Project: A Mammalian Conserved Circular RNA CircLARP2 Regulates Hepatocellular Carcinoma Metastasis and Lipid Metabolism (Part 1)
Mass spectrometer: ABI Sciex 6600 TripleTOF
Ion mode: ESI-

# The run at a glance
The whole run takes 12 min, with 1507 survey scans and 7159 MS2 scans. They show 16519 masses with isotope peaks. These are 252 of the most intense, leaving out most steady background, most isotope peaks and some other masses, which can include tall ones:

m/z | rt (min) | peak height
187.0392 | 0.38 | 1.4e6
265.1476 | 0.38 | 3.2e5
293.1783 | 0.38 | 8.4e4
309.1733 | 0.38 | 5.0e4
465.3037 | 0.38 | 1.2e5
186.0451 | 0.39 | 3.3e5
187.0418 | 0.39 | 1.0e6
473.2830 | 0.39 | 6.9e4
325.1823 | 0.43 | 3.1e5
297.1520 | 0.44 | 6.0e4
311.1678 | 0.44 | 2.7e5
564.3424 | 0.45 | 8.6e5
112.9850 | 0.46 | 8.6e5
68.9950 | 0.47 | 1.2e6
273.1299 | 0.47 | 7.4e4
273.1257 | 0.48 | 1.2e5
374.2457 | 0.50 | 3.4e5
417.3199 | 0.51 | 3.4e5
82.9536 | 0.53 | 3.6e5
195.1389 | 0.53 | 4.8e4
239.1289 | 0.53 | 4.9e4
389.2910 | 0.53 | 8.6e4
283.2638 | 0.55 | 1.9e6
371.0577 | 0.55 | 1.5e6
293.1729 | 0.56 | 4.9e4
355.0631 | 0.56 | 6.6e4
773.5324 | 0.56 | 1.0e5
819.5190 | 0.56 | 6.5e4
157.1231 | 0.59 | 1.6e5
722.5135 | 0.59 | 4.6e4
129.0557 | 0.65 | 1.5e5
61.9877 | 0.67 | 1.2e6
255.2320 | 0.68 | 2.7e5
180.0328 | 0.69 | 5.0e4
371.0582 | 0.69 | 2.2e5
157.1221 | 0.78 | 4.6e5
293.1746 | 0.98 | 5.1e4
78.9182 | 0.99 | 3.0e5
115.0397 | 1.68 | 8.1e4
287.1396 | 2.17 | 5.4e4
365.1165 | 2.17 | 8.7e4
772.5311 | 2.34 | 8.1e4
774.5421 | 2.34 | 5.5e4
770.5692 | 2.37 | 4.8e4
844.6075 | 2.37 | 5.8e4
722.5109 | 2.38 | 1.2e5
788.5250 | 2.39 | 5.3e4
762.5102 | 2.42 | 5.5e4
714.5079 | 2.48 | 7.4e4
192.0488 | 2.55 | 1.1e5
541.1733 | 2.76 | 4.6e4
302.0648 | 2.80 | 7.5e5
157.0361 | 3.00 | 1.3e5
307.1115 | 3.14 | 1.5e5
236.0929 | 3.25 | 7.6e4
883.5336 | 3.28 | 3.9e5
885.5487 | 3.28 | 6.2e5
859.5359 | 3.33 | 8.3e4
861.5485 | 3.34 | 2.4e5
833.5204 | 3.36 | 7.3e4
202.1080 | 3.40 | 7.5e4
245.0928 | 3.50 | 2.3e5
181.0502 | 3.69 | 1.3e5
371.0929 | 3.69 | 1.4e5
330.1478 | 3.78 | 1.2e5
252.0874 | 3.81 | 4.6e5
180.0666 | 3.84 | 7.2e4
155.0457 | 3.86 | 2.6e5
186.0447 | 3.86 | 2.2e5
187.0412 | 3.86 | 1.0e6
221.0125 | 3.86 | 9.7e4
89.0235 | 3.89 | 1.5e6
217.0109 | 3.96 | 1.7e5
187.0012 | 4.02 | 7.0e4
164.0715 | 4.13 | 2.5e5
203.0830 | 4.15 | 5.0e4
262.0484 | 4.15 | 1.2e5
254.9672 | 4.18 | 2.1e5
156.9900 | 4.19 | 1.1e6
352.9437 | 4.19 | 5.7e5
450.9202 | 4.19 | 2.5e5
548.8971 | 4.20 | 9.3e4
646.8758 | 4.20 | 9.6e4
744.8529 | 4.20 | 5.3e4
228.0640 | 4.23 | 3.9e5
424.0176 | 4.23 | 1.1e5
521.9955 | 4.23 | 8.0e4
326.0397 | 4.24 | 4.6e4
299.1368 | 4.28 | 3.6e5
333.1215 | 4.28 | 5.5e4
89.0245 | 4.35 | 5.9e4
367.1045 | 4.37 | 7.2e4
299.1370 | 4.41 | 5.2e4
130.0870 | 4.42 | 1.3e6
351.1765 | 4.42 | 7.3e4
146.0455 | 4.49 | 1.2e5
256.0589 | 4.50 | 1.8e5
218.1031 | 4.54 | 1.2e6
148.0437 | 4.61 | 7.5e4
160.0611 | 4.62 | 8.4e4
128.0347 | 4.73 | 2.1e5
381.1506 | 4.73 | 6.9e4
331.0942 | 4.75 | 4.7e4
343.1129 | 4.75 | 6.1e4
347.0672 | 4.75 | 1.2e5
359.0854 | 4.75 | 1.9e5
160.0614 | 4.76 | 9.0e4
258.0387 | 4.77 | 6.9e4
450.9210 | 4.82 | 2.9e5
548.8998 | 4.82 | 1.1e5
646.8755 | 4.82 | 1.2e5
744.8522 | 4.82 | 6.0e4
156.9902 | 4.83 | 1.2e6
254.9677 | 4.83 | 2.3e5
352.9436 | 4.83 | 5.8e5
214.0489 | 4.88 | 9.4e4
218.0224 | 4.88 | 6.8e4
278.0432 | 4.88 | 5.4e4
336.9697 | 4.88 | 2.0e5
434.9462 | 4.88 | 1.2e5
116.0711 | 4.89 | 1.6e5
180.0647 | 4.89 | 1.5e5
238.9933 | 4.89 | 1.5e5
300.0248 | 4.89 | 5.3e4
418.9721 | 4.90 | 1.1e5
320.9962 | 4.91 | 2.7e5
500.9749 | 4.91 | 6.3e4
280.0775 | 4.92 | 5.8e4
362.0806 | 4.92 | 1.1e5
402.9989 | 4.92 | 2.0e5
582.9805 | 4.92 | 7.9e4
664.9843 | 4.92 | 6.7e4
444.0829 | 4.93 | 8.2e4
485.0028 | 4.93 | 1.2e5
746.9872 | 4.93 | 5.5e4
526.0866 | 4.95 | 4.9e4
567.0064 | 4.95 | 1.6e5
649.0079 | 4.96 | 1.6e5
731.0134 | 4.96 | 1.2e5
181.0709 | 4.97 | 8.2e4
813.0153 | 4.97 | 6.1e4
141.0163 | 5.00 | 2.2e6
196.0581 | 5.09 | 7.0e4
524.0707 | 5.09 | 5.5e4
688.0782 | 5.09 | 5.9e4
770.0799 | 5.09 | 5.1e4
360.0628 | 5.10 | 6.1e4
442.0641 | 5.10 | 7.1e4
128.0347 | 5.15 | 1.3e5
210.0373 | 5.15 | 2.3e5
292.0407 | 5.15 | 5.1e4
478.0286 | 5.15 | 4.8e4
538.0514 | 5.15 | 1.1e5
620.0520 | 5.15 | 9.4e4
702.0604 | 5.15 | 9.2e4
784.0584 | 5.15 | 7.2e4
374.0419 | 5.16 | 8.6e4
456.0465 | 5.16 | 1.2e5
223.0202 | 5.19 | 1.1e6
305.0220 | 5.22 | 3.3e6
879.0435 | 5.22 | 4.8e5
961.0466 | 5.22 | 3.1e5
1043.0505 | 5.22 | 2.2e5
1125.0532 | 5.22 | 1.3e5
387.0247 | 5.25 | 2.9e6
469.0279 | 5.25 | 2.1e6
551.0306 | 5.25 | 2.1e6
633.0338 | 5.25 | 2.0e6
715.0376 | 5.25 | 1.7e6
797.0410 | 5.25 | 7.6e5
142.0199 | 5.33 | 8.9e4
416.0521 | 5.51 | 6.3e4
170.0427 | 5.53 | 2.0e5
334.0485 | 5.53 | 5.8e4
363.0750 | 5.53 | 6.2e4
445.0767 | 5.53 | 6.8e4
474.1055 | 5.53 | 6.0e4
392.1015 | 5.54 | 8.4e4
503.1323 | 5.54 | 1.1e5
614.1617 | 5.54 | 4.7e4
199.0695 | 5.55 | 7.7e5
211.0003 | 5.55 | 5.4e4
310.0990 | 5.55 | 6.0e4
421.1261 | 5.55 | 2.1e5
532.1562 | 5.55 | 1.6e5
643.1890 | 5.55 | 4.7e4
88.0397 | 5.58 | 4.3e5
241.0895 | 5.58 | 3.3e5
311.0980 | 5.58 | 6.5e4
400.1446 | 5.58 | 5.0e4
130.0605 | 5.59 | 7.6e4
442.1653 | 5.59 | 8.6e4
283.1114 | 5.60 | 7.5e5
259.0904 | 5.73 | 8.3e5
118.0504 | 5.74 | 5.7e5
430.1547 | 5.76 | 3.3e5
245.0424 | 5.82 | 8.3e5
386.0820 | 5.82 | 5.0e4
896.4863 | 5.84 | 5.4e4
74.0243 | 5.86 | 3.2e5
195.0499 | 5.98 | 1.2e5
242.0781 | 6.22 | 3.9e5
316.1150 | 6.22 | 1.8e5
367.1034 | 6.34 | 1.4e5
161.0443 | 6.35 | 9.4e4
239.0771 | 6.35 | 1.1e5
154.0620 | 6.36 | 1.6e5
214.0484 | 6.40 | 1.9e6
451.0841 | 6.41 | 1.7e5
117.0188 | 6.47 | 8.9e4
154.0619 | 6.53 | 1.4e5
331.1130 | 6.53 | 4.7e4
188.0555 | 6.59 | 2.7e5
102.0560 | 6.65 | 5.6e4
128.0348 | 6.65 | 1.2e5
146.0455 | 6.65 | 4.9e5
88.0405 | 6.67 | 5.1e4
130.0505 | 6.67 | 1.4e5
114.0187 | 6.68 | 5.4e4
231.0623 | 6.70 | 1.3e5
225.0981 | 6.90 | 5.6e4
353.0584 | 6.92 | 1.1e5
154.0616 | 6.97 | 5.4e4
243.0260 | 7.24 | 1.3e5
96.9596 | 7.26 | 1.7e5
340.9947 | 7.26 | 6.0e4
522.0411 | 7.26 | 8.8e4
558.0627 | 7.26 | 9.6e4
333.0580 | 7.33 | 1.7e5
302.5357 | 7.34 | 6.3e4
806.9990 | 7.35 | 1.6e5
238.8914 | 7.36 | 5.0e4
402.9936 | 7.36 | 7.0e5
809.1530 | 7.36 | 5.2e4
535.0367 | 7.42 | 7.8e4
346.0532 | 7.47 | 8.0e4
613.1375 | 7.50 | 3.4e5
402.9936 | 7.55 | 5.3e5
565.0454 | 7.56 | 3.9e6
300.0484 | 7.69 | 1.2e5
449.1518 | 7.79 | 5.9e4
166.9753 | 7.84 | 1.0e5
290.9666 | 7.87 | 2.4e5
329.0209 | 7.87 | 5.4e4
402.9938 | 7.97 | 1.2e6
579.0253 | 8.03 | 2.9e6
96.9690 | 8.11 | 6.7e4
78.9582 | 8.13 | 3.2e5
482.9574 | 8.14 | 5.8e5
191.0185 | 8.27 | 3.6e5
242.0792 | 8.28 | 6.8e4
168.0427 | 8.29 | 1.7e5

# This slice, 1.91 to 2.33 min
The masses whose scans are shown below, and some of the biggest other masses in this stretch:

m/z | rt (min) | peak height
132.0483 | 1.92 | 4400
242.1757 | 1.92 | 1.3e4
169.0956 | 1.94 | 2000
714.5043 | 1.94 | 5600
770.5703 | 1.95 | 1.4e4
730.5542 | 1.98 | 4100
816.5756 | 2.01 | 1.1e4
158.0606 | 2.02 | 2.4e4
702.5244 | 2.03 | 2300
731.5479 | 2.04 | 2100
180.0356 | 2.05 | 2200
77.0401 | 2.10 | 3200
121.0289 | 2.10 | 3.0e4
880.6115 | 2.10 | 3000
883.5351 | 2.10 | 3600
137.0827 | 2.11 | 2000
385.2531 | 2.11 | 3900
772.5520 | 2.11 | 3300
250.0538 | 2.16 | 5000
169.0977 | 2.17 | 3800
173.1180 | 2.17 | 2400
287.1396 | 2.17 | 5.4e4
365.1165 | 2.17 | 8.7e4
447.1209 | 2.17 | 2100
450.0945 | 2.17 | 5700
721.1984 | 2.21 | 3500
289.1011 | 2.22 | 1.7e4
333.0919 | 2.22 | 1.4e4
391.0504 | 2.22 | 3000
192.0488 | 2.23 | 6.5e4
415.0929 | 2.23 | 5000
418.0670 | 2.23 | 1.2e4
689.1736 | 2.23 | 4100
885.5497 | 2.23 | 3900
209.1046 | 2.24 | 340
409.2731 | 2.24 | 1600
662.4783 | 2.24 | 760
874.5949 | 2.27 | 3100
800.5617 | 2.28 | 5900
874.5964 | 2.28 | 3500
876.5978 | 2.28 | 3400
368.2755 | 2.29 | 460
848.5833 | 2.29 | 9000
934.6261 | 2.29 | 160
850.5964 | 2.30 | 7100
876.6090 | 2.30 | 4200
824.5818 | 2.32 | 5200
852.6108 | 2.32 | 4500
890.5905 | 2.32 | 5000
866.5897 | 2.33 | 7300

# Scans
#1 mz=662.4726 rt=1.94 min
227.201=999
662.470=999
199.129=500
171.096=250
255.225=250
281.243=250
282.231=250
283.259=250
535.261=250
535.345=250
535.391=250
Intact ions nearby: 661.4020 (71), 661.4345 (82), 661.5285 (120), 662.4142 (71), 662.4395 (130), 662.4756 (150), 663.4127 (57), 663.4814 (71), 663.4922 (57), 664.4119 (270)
Best ion formula, uncertain: C35H69NO8P-. The spectrum may be mixed.

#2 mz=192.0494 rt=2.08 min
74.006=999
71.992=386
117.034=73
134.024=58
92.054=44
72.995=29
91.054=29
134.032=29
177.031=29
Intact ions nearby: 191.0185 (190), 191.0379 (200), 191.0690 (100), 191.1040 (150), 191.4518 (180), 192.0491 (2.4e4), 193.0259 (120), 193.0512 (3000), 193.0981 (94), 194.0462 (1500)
Likely formula C10H11NOS ([M-H]-, ion C10H10NOS-). Estimated probability 0.90. Class: Benzene and substituted derivatives. A better scan would help confirm this.
Possible structures for C10H11NOS [M-H]- (probability): N-ethanethioyl-2-phenylacetamide, CC(=S)NC(=O)Cc1ccccc1, p=18% | O=C(Cc1ccccc1)NC=CS (in silico), p=9% | not listed, p=73%
Peaks: 117.034: C8H5O- | 74.006: C2H4NS- | 71.992: C2H2NS-

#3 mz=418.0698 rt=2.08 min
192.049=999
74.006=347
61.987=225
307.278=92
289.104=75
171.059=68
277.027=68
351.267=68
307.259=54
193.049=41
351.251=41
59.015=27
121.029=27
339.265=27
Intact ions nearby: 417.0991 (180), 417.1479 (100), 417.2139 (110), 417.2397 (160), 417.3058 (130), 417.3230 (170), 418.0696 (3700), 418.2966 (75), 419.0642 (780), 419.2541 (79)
Candidate ion formulas, none certain: C18H16N3O7S- 0.21; C16H15F3N3O5S- 0.21. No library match.

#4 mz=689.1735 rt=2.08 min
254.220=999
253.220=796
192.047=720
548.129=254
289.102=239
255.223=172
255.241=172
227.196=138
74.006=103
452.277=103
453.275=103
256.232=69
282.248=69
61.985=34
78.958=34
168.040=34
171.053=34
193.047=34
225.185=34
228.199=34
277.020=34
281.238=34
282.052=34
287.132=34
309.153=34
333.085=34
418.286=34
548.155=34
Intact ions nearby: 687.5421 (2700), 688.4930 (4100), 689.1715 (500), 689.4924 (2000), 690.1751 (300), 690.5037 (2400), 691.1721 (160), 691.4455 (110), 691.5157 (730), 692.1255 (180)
Best ion formula, uncertain: C32H34N4NaO8S2-. This ion alone may not settle the call. The spectrum may be mixed.

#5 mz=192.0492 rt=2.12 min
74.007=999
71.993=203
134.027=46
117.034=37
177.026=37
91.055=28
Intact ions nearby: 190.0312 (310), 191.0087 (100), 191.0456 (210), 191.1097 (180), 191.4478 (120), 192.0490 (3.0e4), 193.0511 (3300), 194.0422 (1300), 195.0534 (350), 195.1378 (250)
Likely formula C10H11NOS ([M-H]-, ion C10H10NOS-). Estimated probability 0.97.
Possible structures for C10H11NOS [M-H]- (probability): N-ethanethioyl-2-phenylacetamide, CC(=S)NC(=O)Cc1ccccc1, p=20% | O=C(Cc1ccccc1)NC=CS (in silico), p=10% | not listed, p=70%
Peaks: 74.007: C2H4NS-

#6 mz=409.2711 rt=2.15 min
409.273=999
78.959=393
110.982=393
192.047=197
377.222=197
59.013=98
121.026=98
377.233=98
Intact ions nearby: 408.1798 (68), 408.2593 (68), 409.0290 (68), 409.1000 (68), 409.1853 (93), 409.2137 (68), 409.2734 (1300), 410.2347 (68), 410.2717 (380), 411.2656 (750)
Best ion formula, uncertain: C20H42O6P-. A better scan would help confirm this.

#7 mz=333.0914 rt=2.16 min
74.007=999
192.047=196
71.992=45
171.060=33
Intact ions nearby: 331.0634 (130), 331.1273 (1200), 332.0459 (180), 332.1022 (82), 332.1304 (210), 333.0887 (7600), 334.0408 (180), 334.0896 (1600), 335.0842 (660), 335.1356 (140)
Penicillin G, CC1(C)SC2C(NC(=O)Cc3ccccc3)C(=O)N2C1C(=O)O or a close isomer (C16H18N2O4S, [M-H]-). Estimated probability 0.91.
Peaks: 74.007: C2H4NS- | 71.992: C2H2NS-

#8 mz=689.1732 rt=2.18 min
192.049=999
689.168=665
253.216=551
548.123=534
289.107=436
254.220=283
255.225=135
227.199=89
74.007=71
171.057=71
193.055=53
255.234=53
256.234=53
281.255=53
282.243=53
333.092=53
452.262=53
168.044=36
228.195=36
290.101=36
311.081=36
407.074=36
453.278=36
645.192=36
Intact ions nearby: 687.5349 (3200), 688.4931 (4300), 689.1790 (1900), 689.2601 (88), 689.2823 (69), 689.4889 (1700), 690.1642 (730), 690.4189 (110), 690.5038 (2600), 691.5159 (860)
Best ion formula, uncertain: C32H34N4NaO8S2-. This ion alone may not settle the call. Estimated probability 0.90. The spectrum may be mixed.
Peaks: 689.168: precursor | 452.262: C31H34NO2- | 74.007: C2H4NS-

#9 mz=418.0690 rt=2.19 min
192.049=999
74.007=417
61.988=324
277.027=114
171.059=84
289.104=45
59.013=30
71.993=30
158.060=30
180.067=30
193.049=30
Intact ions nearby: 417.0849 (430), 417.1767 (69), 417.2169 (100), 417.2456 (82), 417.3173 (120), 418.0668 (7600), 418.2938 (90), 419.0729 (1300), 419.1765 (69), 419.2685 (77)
Candidate ion formulas, none certain: C16H15F3N3O5S- 0.36. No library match.

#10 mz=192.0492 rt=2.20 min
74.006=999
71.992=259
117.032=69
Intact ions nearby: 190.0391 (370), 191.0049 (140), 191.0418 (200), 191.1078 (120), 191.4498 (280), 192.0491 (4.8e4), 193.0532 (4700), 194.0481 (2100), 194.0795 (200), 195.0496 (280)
Likely formula C10H11NOS ([M-H]-, ion C10H10NOS-). Estimated probability 0.97. Class: Benzene and substituted derivatives.
Possible structures for C10H11NOS [M-H]- (probability): N-ethanethioyl-2-phenylacetamide, CC(=S)NC(=O)Cc1ccccc1, p=20% | O=C(Cc1ccccc1)NC=CS (in silico), p=10% | not listed, p=70%
Peaks: 74.006: C2H4NS- | 71.992: C2H2NS-

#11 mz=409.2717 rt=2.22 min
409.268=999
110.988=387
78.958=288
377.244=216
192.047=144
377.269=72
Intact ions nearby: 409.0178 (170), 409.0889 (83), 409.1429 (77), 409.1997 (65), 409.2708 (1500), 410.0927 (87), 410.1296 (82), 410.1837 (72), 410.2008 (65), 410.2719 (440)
Best ion formula, uncertain: C20H42O6P-.

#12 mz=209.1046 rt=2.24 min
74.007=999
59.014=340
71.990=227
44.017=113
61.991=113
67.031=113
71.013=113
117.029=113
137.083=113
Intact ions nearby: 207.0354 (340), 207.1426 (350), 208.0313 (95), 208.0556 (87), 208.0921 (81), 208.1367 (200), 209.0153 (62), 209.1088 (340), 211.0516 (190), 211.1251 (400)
Low-mass fragments fit 67.031 C3H3N2-, 59.014 C2H3O2-. Formula: undetermined. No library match.

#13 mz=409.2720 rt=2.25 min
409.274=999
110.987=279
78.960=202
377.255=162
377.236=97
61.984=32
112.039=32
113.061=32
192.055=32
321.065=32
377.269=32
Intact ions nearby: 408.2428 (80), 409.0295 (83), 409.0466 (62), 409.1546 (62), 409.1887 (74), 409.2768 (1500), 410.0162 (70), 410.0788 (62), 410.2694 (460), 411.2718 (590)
Best ion formula, uncertain: C20H42O6P-. A better scan would help confirm this.

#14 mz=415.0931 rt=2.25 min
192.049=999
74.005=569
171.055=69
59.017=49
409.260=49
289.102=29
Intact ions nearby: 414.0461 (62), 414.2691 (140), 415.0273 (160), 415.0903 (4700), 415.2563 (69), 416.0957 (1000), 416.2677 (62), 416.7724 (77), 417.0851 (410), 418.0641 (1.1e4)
Appears at about the same time as scan 7, and the two masses fit one molecule, C16H18N2O4S, as [M-H]- there and [M-H+CH3COONa]- here. Without that clue: Candidate ion formulas, none certain: C18H18F3N2O4S- 0.12. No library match.

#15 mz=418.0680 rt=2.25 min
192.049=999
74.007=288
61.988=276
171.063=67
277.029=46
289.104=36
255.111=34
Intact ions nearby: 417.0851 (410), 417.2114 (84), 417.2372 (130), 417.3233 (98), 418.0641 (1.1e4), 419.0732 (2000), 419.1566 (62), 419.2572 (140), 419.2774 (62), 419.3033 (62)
Candidate ion formulas, none certain: C16H15F3N3O5S- 0.39. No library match.

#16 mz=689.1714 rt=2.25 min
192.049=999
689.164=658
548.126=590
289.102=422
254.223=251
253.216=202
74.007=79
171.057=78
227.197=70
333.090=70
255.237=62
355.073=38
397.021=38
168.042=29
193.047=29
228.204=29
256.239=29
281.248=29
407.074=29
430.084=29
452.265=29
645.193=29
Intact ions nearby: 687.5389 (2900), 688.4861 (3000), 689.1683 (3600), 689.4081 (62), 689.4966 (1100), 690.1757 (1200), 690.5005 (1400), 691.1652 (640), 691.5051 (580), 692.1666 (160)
The ion is C32H34N4NaO8S2-. This ion alone may not settle the call. Estimated probability 0.96.
Peaks: 689.164: precursor | 74.007: C2H4NS-

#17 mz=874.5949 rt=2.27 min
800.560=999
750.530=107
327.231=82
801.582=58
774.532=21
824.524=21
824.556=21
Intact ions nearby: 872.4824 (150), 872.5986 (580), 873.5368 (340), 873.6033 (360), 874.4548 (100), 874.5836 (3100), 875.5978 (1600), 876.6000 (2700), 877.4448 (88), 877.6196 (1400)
Best ion formula, uncertain: C50H85NO9P-. Estimated probability 0.63.

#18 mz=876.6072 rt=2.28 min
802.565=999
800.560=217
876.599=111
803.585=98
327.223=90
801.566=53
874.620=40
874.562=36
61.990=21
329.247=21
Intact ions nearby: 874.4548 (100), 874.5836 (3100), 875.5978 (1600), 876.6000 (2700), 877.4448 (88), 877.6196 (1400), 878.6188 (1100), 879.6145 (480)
Tentative: PC O-40:7 (C48H84NO7P, [M+CH3COO]-).
Peaks: 876.599: precursor | 802.565: C47H81NO7P-

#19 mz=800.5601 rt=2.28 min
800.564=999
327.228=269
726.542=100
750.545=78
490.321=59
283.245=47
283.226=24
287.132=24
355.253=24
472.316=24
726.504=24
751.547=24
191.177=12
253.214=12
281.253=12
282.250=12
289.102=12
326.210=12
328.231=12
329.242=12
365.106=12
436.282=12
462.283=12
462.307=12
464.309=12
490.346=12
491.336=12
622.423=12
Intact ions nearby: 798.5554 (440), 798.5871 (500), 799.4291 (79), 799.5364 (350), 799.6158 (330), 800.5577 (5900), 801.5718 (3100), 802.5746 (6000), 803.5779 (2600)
Likely formula C47H80NO7P ([M-H]-, ion C47H79NO7P-). Estimated probability 0.76.
Peaks: 800.564: precursor | 750.545: C43H77NO7P- | 622.423: C35H61NO6P- | 490.346: C29H49NO3P- | 472.316: C25H47NO5P- | 327.228: C15H36O5P- | 289.102: C23H13- | 283.226: C17H31O3-

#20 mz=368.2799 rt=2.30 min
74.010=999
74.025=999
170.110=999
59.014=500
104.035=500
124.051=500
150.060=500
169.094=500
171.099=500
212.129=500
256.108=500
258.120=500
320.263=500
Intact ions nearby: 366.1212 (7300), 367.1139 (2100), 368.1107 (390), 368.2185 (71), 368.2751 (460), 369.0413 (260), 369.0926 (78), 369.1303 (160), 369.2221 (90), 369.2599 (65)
Best ion formula, uncertain: C21H38NO4-. A better scan would help confirm this. Estimated probability 0.75.
Peaks: 212.129: C11H18NO3- | 104.035: C3H6NO3- | 74.025: C2H4NO2- | 59.014: C2H3O2-

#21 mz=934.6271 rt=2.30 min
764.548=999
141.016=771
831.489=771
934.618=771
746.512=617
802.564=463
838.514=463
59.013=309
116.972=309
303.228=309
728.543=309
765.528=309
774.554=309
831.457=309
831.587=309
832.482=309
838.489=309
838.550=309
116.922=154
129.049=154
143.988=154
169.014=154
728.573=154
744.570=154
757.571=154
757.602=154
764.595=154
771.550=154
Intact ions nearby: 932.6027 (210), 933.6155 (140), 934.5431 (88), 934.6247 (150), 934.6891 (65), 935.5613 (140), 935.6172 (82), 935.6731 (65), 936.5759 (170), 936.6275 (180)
Low-mass fragments fit 59.013 C2H3O2-. Formula: undetermined. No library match. The spectrum may be mixed.

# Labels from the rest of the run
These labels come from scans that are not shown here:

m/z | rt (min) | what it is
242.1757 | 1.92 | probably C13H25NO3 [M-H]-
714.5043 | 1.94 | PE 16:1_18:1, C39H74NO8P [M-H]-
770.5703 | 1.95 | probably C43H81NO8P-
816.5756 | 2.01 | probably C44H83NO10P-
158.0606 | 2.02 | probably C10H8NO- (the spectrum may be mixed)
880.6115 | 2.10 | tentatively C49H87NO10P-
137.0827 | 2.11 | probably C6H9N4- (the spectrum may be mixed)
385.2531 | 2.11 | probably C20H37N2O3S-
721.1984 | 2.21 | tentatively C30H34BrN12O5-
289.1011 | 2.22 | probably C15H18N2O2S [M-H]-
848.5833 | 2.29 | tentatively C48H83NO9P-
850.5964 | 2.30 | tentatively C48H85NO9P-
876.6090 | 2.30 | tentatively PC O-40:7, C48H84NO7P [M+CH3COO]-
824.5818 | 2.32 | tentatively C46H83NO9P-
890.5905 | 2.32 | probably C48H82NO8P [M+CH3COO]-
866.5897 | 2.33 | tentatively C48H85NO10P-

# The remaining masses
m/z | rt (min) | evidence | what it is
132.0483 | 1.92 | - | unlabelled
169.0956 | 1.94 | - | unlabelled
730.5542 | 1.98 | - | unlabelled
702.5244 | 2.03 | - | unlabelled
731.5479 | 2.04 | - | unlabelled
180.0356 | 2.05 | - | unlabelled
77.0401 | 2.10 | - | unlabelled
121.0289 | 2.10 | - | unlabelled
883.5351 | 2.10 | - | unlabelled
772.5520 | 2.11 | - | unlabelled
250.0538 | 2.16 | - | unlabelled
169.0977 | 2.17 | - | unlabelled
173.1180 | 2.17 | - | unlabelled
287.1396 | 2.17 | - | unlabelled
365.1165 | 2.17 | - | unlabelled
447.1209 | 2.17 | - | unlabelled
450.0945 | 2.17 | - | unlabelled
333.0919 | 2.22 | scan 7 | Penicillin G or an isomer, C16H18N2O4S [M-H]-
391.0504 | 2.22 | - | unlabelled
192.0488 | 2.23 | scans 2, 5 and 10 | probably C10H11NOS [M-H]-
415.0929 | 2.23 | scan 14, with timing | probably [M-H+CH3COONa]- of the molecule that gives 333.0919 (Penicillin G or an isomer)
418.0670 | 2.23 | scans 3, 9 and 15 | unlabelled
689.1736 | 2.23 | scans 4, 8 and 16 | tentatively C32H34N4NaO8S2- (the spectrum may be mixed)
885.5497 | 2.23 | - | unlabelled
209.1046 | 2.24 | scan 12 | unlabelled
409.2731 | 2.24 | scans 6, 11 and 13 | tentatively C20H42O6P-
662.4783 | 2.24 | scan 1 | tentatively C35H69NO8P- (the spectrum may be mixed)
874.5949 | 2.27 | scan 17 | tentatively C50H85NO9P-
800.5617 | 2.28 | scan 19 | probably C47H80NO7P [M-H]-
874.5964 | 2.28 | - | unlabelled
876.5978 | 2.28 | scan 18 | tentatively PC O-40:7 or an isomer, C48H84NO7P [M+CH3COO]-
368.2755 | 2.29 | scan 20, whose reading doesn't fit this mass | unlabelled
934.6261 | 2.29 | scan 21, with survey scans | probably an isotope peak of 932.6336
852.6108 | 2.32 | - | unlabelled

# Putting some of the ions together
- At 2.22 min, 2 masses probably come from one molecule, Penicillin G or an isomer (C16H18N2O4S): 333.0919 [M-H]- and 415.0929 [M-H+CH3COONa]-.